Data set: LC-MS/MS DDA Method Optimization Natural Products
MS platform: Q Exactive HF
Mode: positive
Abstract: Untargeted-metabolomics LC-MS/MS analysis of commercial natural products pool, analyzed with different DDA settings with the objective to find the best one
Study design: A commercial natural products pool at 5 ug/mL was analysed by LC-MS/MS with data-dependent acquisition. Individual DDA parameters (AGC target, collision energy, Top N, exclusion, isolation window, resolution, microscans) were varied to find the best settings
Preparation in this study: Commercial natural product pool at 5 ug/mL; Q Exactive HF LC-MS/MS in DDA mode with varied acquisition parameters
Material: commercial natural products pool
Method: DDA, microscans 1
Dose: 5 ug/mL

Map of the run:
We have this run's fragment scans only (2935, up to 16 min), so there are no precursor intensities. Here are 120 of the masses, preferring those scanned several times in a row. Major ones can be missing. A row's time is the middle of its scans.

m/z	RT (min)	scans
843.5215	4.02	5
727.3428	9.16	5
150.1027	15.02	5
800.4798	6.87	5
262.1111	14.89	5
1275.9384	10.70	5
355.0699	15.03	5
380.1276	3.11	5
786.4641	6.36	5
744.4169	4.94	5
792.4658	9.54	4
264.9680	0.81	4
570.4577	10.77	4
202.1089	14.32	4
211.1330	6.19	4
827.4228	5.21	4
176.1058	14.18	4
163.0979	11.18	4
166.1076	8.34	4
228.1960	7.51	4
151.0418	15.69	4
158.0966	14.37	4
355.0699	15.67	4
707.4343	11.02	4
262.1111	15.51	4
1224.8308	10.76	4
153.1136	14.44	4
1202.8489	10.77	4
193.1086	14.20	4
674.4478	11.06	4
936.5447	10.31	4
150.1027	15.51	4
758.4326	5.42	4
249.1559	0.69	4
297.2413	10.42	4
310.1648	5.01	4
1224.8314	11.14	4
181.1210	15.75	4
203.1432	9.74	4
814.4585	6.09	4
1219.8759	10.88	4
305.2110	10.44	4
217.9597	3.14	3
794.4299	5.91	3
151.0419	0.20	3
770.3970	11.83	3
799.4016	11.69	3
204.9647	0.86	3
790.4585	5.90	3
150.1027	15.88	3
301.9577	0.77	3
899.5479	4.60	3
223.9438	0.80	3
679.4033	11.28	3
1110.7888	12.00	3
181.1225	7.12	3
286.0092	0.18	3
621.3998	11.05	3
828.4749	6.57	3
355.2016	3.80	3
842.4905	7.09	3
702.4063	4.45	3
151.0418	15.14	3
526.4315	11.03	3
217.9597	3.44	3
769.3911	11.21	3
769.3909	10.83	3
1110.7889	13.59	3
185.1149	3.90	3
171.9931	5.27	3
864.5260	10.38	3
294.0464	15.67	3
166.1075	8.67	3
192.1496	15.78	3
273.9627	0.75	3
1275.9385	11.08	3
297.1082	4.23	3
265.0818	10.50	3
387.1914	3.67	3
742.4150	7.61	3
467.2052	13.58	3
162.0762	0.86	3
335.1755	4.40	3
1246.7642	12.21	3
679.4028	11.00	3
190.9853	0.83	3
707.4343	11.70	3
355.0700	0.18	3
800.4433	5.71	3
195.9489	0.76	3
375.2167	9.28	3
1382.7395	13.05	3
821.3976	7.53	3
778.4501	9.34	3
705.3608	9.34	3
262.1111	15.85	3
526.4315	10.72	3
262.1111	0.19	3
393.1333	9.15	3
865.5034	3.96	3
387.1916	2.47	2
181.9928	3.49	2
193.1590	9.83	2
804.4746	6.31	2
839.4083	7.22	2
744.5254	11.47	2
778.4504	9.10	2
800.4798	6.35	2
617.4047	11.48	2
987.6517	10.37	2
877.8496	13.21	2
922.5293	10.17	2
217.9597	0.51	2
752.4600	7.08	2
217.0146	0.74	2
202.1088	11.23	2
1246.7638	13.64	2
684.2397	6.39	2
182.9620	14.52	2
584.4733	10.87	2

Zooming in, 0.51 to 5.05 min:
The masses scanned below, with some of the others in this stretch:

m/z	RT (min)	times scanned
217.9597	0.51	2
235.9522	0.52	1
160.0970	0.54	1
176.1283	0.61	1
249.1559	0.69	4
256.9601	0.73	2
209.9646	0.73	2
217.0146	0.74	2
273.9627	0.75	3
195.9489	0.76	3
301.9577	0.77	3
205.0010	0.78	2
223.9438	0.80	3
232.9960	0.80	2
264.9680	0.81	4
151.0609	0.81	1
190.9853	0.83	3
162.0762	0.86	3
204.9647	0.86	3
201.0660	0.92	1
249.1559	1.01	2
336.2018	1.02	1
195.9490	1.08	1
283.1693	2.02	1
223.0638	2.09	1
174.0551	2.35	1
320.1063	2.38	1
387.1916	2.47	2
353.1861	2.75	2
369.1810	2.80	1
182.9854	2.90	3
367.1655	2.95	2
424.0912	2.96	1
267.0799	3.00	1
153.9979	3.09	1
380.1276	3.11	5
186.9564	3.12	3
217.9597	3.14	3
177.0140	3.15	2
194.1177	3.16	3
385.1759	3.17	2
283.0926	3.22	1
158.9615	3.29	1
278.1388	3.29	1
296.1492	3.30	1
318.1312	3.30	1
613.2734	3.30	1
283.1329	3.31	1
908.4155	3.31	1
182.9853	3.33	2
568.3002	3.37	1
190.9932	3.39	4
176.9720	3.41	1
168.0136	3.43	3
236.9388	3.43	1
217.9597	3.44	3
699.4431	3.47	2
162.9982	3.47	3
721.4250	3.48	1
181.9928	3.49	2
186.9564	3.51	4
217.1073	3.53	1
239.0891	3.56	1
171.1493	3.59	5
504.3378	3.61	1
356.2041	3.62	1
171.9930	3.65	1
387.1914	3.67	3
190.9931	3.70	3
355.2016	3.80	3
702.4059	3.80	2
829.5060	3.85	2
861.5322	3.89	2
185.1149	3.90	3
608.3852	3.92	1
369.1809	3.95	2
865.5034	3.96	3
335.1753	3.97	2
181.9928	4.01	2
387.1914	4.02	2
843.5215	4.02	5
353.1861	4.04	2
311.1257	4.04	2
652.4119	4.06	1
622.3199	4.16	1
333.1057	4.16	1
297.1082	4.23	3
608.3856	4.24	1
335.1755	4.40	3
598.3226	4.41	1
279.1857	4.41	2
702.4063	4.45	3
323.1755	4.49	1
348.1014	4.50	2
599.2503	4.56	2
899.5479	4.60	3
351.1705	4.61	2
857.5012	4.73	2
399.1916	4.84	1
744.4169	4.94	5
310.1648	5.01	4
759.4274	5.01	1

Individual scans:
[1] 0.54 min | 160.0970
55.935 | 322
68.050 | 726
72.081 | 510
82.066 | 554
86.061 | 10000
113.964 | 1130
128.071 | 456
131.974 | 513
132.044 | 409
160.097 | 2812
C7H14NO3+; most likely C7H13NO3 as [M+H]+. No structure assigned.
Peak assignments: 160.097 precursor; 128.071 C6H10NO2+ loss of CH4O; 86.061 C4H8NO+ loss of C3H6O2; 82.066 C5H8N+ loss of C2H6O3; 72.081 C4H10N+ loss of C3H4O3; 68.050 C4H6N+ loss of C3H8O3

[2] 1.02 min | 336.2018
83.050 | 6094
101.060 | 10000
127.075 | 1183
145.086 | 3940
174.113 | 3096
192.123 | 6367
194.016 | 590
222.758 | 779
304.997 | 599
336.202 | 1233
Ion formula probably C15H30NO7+.
Peak assignments: 336.202 precursor; 192.123 C8H18NO4+ loss of C7H12O3; 174.113 C8H16NO3+ loss of C7H14O4; 145.086 C7H13O3+ loss of C8H17NO4; 127.075 C7H11O2+; 101.060 C5H9O2+; 83.050 C5H7O+

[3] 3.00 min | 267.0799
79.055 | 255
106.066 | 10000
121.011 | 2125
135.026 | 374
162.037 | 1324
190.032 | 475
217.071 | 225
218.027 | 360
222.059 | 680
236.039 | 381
C12H15N2O3S+; most likely C12H14N2O3S as [M+H]+. No structure assigned. Class: Carboxylic acids and derivatives.
Peak assignments: 222.059 C11H12NO2S+ loss of CH3NO; 190.032 C10H8NOS+ loss of C2H7NO2; 162.037 C9H8NS+ loss of C3H7NO3; 121.011 C7H5S+ loss of C5H10N2O3; 106.066 C7H8N+ loss of C5H7NO3S

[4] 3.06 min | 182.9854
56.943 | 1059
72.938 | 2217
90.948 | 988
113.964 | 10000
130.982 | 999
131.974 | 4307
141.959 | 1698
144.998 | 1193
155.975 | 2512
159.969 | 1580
Likely inorganic or metal-containing ion.

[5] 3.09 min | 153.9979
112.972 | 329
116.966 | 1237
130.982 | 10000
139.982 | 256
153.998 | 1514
Likely inorganic or metal-containing ion.

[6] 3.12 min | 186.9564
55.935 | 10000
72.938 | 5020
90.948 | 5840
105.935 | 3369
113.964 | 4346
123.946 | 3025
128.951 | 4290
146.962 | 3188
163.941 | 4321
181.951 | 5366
Likely inorganic or metal-containing ion.

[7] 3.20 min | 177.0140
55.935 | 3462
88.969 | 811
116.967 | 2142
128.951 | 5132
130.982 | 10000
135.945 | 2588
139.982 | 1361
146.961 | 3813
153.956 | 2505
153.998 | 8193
Likely inorganic or metal-containing ion.

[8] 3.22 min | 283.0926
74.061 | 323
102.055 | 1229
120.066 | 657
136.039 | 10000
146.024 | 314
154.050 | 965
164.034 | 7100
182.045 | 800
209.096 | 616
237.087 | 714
Tentatively N-(3-formamido-2-hydroxybenzoyl)-l-threonine, CC(O)C(NC(=O)c1cccc(NC=O)c1O)C(=O)O or a related isomer (C12H14N2O6, [M+H]+).
Peak assignments: 237.087 C11H13N2O4+ loss of CH2O2; 182.045 C8H8NO4+ loss of C4H7NO2; 164.034 C8H6NO3+ loss of C4H9NO3; 154.050 C7H8NO3+ loss of C5H7NO3; 136.039 C7H6NO2+ loss of C5H9NO4; 120.066 C4H10NO3+ loss of C8H5NO3; 102.055 C4H8NO2+ loss of C8H7NO4
Ranked candidates for C12H14N2O6 [M+H]+: 37% N-(3-formamido-2-hydroxybenzoyl)-l-threonine, CC(O)C(NC(=O)c1cccc(NC=O)c1O)C(=O)O; 5% COC(=O)C(CO)NC(=O)c1cccc(NC=O)c1O; 4% CC(OC(=O)c1cccc(NC=O)c1O)C(N)C(=O)O (in silico); 54% other

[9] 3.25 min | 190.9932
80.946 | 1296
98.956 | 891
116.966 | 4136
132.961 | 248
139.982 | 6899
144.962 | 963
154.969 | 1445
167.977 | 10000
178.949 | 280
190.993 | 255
Likely inorganic or metal-containing ion.

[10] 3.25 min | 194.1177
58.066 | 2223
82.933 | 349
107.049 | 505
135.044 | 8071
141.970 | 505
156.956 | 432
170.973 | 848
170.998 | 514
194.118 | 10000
Tentatively (4-carboxyphenyl)methyl-trimethylazanium, C[N+](C)(C)Cc1ccc(C(=O)O)cc1 (C11H16NO2, [M]+).
Peak assignments: 194.118 precursor; 135.044 C8H7O2+ loss of C3H9N; 107.049 C7H7O+ loss of C4H9NO; 58.066 C3H8N+ loss of C8H8O2
Ranked candidates for C11H16NO2 [M]+: 56% (4-carboxyphenyl)methyl-trimethylazanium, C[N+](C)(C)Cc1ccc(C(=O)O)cc1; 6% (3-carboxyphenyl)methyl-trimethylazanium, C[N+](C)(C)Cc1cccc(C(=O)O)c1; 38% other

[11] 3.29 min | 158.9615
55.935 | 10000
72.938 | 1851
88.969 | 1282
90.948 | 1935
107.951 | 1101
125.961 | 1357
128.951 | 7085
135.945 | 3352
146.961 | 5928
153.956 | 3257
Likely salt cluster ion.

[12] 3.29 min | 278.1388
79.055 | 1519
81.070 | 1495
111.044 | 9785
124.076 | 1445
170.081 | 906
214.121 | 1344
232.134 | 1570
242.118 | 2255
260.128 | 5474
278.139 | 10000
Composition C15H20NO4+; not identified further.
Peak assignments: 278.139 precursor; 260.128 C15H18NO3+ loss of H2O; 242.118 C15H16NO2+ loss of 2 H2O; 232.134 C14H18NO2+ loss of CH2O2; 170.081 C8H12NO3+ loss of C7H8O; 124.076 C7H10NO+ loss of C8H10O3; 111.044 C6H7O2+ loss of C9H13NO2; 81.070 C6H9+ loss of C9H11NO4; 79.055 C6H7+ loss of C9H13NO4

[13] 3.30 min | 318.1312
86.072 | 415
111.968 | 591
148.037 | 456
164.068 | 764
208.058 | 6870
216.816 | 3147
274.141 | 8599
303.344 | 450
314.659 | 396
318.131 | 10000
Tentatively CC12OC(=O)C1(C(O)C1C=CCCC1)NC(=O)C2CCO (C15H21NO5, [M+Na]+).
Peak assignments: 318.131 precursor; 274.141 C14H21NNaO3+ loss of CO2; 208.058 C8H11NNaO4+ loss of C7H10O; 164.068 C7H11NNaO2+ loss of C8H10O3; 148.037 C6H7NNaO2+ loss of C9H14O3
Ranked candidates for C15H21NO5 [M+Na]+: 65% CC12OC(=O)C1(C(O)C1C=CCCC1)NC(=O)C2CCO; 5% CC12OCCC1C(=O)NC2(C(=O)O)C(O)C1C=CCCC1; 30% other

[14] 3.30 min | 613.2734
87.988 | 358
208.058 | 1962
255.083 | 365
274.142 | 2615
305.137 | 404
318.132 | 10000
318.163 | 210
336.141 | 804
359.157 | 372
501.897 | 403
Comes out with scan 13, and together they fit one molecule, C15H21NO5, as [M+Na]+ there and [2M+Na]+ here. The ion is then C30H42N2NaO10+.
Peak assignments: 336.141 C15H23NNaO6+; 318.132 C15H21NNaO5+; 305.137 C15H22NaO5+; 274.142 C14H21NNaO3+; 208.058 C8H11NNaO4+

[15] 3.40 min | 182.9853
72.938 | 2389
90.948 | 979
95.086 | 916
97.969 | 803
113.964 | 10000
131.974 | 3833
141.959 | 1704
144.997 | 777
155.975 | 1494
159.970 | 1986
Likely inorganic or metal-containing ion.

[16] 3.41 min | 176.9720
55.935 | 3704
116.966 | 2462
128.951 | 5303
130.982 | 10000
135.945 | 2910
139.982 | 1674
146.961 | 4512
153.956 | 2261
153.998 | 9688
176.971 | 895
Likely inorganic or metal-containing ion.

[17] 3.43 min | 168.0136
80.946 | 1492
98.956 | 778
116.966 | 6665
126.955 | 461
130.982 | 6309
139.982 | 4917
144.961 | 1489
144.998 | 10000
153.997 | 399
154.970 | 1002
Likely inorganic or metal-containing ion.

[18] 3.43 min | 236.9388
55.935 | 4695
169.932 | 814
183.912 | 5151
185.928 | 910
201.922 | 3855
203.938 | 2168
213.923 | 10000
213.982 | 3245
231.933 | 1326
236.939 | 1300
Likely inorganic or metal-containing ion.

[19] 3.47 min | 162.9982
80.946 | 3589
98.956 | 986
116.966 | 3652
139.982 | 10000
Likely inorganic or metal-containing ion.

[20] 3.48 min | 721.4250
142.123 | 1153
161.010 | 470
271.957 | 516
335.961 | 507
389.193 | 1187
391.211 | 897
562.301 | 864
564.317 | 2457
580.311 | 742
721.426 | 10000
Likely COC1C(O)CC(=O)OC(C)CC=CC=CC(OC2CCC(N(C)C)C(C)O2)C(C)CC(CC=O)C1OC1OC(C)C(O)C(N(C)C)C1O (C36H62N2O11, [M+Na]+).
Peak assignments: 721.426 precursor; 562.301 C28H45NNaO9+ loss of C8H17NO2; 142.123 C8H16NO+ (*C1CCC(N(C)C)C(C)O1)
Ranked candidates for C36H62N2O11 [M+Na]+: 77% COC1C(O)CC(=O)OC(C)CC=CC=CC(OC2CCC(N(C)C)C(C)O2)C(C)CC(CC=O)C1OC1OC(C)C(O)C(N(C)C)C1O; 3% COC1C(O)CC(=O)OC(C)CC=CC=CC(OC2CC(N(C)C)CC(C)O2)C(C)CC(CC=O)C1OC1OC(C)C(O)C(N(C)C)C1O (in silico); 20% other

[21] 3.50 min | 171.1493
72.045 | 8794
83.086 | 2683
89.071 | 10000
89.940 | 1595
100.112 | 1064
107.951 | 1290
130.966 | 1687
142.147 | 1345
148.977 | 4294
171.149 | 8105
C9H19N2O+; most likely C9H18N2O as [M+H]+. No structure assigned.
Peak assignments: 171.149 precursor; 100.112 C6H14N+ loss of C3H5NO; 89.071 C3H9N2O+ loss of C6H10; 83.086 C6H11+ loss of C3H8N2O; 72.045 C3H6NO+ loss of C6H13N
Ranked candidates for C9H18N2O [M+H]+: 49% 3-Cyclohexyl-1,1-dimethylurea, CN(C)C(=O)NC1CCCCC1; 51% other

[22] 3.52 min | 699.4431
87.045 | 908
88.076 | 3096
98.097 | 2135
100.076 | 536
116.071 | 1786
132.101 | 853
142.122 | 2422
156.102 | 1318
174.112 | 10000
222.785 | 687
Elutes with scan 20, and the two masses fit one molecule, C36H62N2O11, as [M+Na]+ there and [M+H]+ here. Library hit: CN(C)C1CCC(OC2C=CC=CCC(C)OC(=O)CC(O)C(OC)C(OC3OC(C)C(O)C(N(C)C)C3O)C(CC=O)CC2C)OC1C; C36H62N2O11; [M+H]+.
Peak assignments: 174.112 C8H16NO3+ (*C1OC(C)C(O)C(N(C)C)C1O); 156.102 C8H14NO2+; 142.122 C8H16NO+ (*C1CCC(N(C)C)C(C)O1); 116.071 C5H10NO2+; 100.076 C5H10NO+; 98.097 C6H12N+; 88.076 C4H10NO+

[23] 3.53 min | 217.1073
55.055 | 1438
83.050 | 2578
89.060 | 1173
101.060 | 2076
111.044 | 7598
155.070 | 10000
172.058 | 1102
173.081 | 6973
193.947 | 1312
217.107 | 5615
Tentatively Lactone G (AA-DEG), O=C1CCCCC(=O)OCCOCCO1 (C10H16O5, [M+H]+).
Peak assignments: 217.107 precursor; 173.081 C8H13O4+ loss of C2H4O; 155.070 C8H11O3+ loss of C2H6O2; 111.044 C6H7O2+ loss of C4H10O3; 101.060 C5H9O2+ loss of C5H8O3; 89.060 C4H9O2+ loss of C6H8O3; 83.050 C5H7O+ loss of C5H10O4; 55.055 C4H7+ loss of C6H10O5
Ranked candidates for C10H16O5 [M+H]+: 61% Lactone G (AA-DEG), O=C1CCCCC(=O)OCCOCCO1; 39% other

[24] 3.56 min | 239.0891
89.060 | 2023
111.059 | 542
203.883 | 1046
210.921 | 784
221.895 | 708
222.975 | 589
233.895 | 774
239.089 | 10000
Composition C10H16NaO5+; not identified further. Another ion of the same compound would help confirm this.

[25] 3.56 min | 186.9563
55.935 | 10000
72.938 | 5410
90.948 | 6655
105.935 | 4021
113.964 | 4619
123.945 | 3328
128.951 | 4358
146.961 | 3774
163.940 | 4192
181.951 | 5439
Likely inorganic or metal-containing ion.

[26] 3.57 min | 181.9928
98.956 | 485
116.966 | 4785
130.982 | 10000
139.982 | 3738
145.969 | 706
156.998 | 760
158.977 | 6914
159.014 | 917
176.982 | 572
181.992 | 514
Likely inorganic or metal-containing ion.

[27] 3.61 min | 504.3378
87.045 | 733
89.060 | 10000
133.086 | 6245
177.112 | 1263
Tentatively CCOCCOCCOCCOCCOCCOCCOCCOCCOCCOCCO (C22H46O11, [M+NH4]+).
Peak assignments: 177.112 C8H17O4+; 133.086 C6H13O3+; 89.060 C4H9O2+; 87.045 C4H7O2+
Ranked candidates for C22H46O11 [M+NH4]+: 63% CCOCCOCCOCCOCCOCCOCCOCCOCCOCCOCCO; 3% OCCOCCOCCOCCOCCCCOCCOCCOCCOCCOCCO; 34% other

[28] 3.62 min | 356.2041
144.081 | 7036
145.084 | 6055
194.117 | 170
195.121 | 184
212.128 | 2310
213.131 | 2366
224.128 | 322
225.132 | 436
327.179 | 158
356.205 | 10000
Composition C21H27N2O3+; not identified further. The selected precursor is its M+1 isotope peak.

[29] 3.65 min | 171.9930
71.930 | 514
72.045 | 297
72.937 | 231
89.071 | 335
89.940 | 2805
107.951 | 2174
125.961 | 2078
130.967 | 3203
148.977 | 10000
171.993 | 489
Likely inorganic or metal-containing ion.

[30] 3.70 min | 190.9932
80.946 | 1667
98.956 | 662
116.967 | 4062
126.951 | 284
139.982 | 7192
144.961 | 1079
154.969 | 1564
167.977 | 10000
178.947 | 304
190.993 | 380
Likely inorganic or metal-containing ion.

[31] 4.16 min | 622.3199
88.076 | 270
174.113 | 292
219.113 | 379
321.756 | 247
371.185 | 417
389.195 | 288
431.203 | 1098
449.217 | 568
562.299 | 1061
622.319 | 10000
C30H49NNaO11+; most likely C30H49NO11 as [M+Na]+. No structure assigned.
Peak assignments: 622.319 precursor; 562.299 C28H45NNaO9+ loss of C2H4O2; 449.217 C24H33O8+; 431.203 C22H32NaO7+ loss of C8H17NO4; 389.195 C22H29O6+; 174.113 C8H16NO3+; 88.076 C4H10NO+

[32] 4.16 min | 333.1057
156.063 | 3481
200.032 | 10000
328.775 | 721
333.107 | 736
Composition C14H18N2NaO6+; not identified further.
Peak assignments: 333.107 precursor; 200.032 C9H7NNaO3+ loss of C5H11NO3; 156.063 C5H11NNaO3+ loss of C9H7NO3

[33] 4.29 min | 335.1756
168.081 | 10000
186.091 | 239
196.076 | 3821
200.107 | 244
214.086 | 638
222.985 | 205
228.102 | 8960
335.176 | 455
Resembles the [M+H]+ spectrum of Lochnericine (CCC12CC(C(=O)OC)=C3Nc4ccccc4C34CCN(CC3OC31)C42, m/z 353.1860); the precursor differs by -H2O. That gives C21H23N2O2+. Likely change: water lost: an anhydro form, or an in-source dehydration ion of the same compound.
Peak assignments: 335.176 precursor; 228.102 C14H14NO2+ loss of C7H9N; 214.086 C13H12NO2+ loss of C8H11N; 200.107 C13H14NO+ loss of C8H9NO; 196.076 C13H10NO+ loss of C8H13NO; 168.081 C12H10N+ loss of C9H13NO2

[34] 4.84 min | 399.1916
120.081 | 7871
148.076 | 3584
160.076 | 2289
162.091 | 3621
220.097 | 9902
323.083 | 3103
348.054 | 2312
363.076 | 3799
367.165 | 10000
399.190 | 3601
Ion formula probably C22H27N2O5+.
Peak assignments: 399.190 precursor; 367.165 C21H23N2O4+ loss of CH4O; 220.097 C12H14NO3+ loss of C10H13NO2; 162.091 C10H12NO+; 160.076 C10H10NO+; 148.076 C9H10NO+; 120.081 C8H10N+

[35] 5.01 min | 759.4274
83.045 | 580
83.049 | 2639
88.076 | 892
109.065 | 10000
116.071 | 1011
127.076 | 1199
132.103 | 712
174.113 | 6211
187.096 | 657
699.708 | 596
Composition C37H63N2O14+; not identified further.
Peak assignments: 187.096 C9H15O4+; 174.113 C8H16NO3+; 132.103 C6H14NO2+; 127.076 C7H11O2+; 116.071 C5H10NO2+; 109.065 C7H9O+; 88.076 C4H10NO+; 83.049 C5H7O+

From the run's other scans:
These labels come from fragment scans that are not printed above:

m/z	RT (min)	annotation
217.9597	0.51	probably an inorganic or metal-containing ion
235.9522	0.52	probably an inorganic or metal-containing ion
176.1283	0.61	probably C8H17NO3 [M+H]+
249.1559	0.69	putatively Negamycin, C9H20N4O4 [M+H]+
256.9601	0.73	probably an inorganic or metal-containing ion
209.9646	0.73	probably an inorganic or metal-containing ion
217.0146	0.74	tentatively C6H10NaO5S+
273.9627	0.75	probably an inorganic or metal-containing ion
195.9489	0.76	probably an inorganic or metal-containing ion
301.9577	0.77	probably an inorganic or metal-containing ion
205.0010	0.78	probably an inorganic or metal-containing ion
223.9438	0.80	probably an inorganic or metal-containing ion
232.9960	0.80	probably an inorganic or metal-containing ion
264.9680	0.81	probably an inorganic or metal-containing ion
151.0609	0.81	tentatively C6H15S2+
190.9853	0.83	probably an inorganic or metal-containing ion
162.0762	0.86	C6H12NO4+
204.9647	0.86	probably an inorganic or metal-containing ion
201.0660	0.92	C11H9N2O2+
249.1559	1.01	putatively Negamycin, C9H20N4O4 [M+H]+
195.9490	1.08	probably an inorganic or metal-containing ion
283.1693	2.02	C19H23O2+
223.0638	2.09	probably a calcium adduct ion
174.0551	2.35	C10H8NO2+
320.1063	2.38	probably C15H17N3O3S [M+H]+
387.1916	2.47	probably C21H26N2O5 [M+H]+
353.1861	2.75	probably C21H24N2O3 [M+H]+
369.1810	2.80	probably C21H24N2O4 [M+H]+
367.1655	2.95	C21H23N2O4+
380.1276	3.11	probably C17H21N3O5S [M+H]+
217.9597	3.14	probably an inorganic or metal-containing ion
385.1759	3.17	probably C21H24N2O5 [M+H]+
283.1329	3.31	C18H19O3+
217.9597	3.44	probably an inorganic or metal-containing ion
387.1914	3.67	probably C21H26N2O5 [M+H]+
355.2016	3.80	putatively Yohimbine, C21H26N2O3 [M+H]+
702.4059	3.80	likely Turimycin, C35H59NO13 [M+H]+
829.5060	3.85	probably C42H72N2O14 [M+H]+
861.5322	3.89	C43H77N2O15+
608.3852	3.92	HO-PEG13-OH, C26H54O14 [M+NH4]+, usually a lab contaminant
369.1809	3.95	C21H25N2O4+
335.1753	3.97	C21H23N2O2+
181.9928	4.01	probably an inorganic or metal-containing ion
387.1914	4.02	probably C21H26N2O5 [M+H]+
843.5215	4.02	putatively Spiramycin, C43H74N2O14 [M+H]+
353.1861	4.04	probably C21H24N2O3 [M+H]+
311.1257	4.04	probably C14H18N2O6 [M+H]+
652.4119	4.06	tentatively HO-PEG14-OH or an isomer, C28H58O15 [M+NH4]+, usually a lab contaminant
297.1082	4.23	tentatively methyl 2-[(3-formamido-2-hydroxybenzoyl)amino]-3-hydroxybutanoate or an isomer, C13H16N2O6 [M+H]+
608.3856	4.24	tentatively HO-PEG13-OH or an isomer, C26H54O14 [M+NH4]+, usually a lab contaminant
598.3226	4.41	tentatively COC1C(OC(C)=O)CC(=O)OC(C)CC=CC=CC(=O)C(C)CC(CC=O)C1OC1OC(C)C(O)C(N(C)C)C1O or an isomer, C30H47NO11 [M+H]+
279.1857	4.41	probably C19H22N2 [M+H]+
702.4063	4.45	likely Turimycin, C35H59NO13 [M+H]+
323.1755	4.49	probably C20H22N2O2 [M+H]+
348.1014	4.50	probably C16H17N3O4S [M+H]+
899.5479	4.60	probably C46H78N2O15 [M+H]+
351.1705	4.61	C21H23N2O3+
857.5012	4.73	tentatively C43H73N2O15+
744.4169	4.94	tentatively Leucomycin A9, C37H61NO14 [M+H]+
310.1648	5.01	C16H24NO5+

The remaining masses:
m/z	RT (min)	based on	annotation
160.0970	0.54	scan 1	probably C7H13NO3 [M+H]+
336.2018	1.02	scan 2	tentatively C15H30NO7+
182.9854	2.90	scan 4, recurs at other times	probably an inorganic or metal-containing ion (perhaps background, or a peak's tail)
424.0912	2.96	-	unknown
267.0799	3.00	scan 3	probably C12H14N2O3S [M+H]+
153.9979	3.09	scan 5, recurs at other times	probably an inorganic or metal-containing ion (perhaps background, or a peak's tail)
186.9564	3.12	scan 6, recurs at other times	probably an inorganic or metal-containing ion (perhaps background, or a peak's tail)
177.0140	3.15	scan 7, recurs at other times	probably an inorganic or metal-containing ion (perhaps background, or a peak's tail)
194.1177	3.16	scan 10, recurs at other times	tentatively (4-carboxyphenyl)methyl-trimethylazanium, C11H16NO2 [M]+, usually a lab contaminant (perhaps background, or a peak's tail)
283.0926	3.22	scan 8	tentatively N-(3-formamido-2-hydroxybenzoyl)-l-threonine or an isomer, C12H14N2O6 [M+H]+
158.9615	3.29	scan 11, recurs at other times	probably a salt cluster ion (perhaps background, or a peak's tail)
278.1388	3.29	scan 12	C15H20NO4+
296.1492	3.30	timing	probably [M+H]+ of the molecule that gives 318.1312 (tentatively CC12OC(=O)C1(C(O)C1C=CCCC1)NC(=O)C2CCO)
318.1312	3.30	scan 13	tentatively CC12OC(=O)C1(C(O)C1C=CCCC1)NC(=O)C2CCO, C15H21NO5 [M+Na]+
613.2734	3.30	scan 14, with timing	probably [2M+Na]+ of the molecule that gives 318.1312 (tentatively CC12OC(=O)C1(C(O)C1C=CCCC1)NC(=O)C2CCO)
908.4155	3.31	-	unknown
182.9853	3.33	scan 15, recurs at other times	probably an inorganic or metal-containing ion (perhaps background, or a peak's tail)
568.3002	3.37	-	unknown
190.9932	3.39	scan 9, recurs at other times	probably an inorganic or metal-containing ion (perhaps background, or a peak's tail)
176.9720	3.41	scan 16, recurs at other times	probably an inorganic or metal-containing ion (perhaps background, or a peak's tail)
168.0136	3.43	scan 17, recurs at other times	probably an inorganic or metal-containing ion (perhaps background, or a peak's tail)
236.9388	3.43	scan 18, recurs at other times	probably an inorganic or metal-containing ion (perhaps background, or a peak's tail)
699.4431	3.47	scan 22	putatively COC1C(O)CC(=O)OC(C)CC=CC=CC(OC2CCC(N(C)C)C(C)O2)C(C)CC(CC=O)C1OC1OC(C)C(O)C(N(C)C)C1O, C36H62N2O11 [M+H]+
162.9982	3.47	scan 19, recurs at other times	probably an inorganic or metal-containing ion (perhaps background, or a peak's tail)
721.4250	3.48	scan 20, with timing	probably [M+Na]+ of the molecule that gives 699.4431 (C36H62N2O11)
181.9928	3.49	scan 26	probably an inorganic or metal-containing ion
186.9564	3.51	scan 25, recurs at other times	probably an inorganic or metal-containing ion (perhaps background, or a peak's tail)
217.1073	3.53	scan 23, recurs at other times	tentatively Lactone G (AA-DEG), C10H16O5 [M+H]+, usually a lab contaminant (perhaps background, or a peak's tail)
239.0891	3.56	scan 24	probably C10H16NaO5+
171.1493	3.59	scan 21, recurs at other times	probably C9H18N2O [M+H]+ (perhaps background, or a peak's tail)
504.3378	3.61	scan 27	tentatively CCOCCOCCOCCOCCOCCOCCOCCOCCOCCOCCO, C22H46O11 [M+NH4]+, usually a lab contaminant
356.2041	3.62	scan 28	perhaps an isotope peak of C21H27N2O3+
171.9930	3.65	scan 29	probably an inorganic or metal-containing ion
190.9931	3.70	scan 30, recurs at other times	probably an inorganic or metal-containing ion (perhaps background, or a peak's tail)
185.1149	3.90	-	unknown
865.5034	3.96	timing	probably [M+Na]+ of the molecule that gives 843.5215 (putatively Spiramycin)
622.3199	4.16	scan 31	probably C30H49NO11 [M+Na]+
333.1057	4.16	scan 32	C14H18N2NaO6+
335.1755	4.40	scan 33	C21H23N2O2+
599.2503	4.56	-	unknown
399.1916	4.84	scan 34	tentatively C22H27N2O5+
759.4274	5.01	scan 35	C37H63N2O14+

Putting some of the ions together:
- At 3.30 min, 3 masses probably come from one molecule, tentatively CC12OC(=O)C1(C(O)C1C=CCCC1)NC(=O)C2CCO (C15H21NO5): 318.1312 [M+Na]+, 296.1492 [M+H]+ and 613.2734 [2M+Na]+.
- At 3.47 min, 2 masses probably come from one molecule, putatively COC1C(O)CC(=O)OC(C)CC=CC=CC(OC2CCC(N(C)C)C(C)O2)C(C)CC(CC=O)C1OC1OC(C)C(O)C(N(C)C)C1O (C36H62N2O11): 699.4431 [M+H]+ and 721.4250 [M+Na]+.
- At 4.02 min, 2 masses probably come from one molecule, putatively Spiramycin (C43H74N2O14): 843.5215 [M+H]+ and 865.5034 [M+Na]+.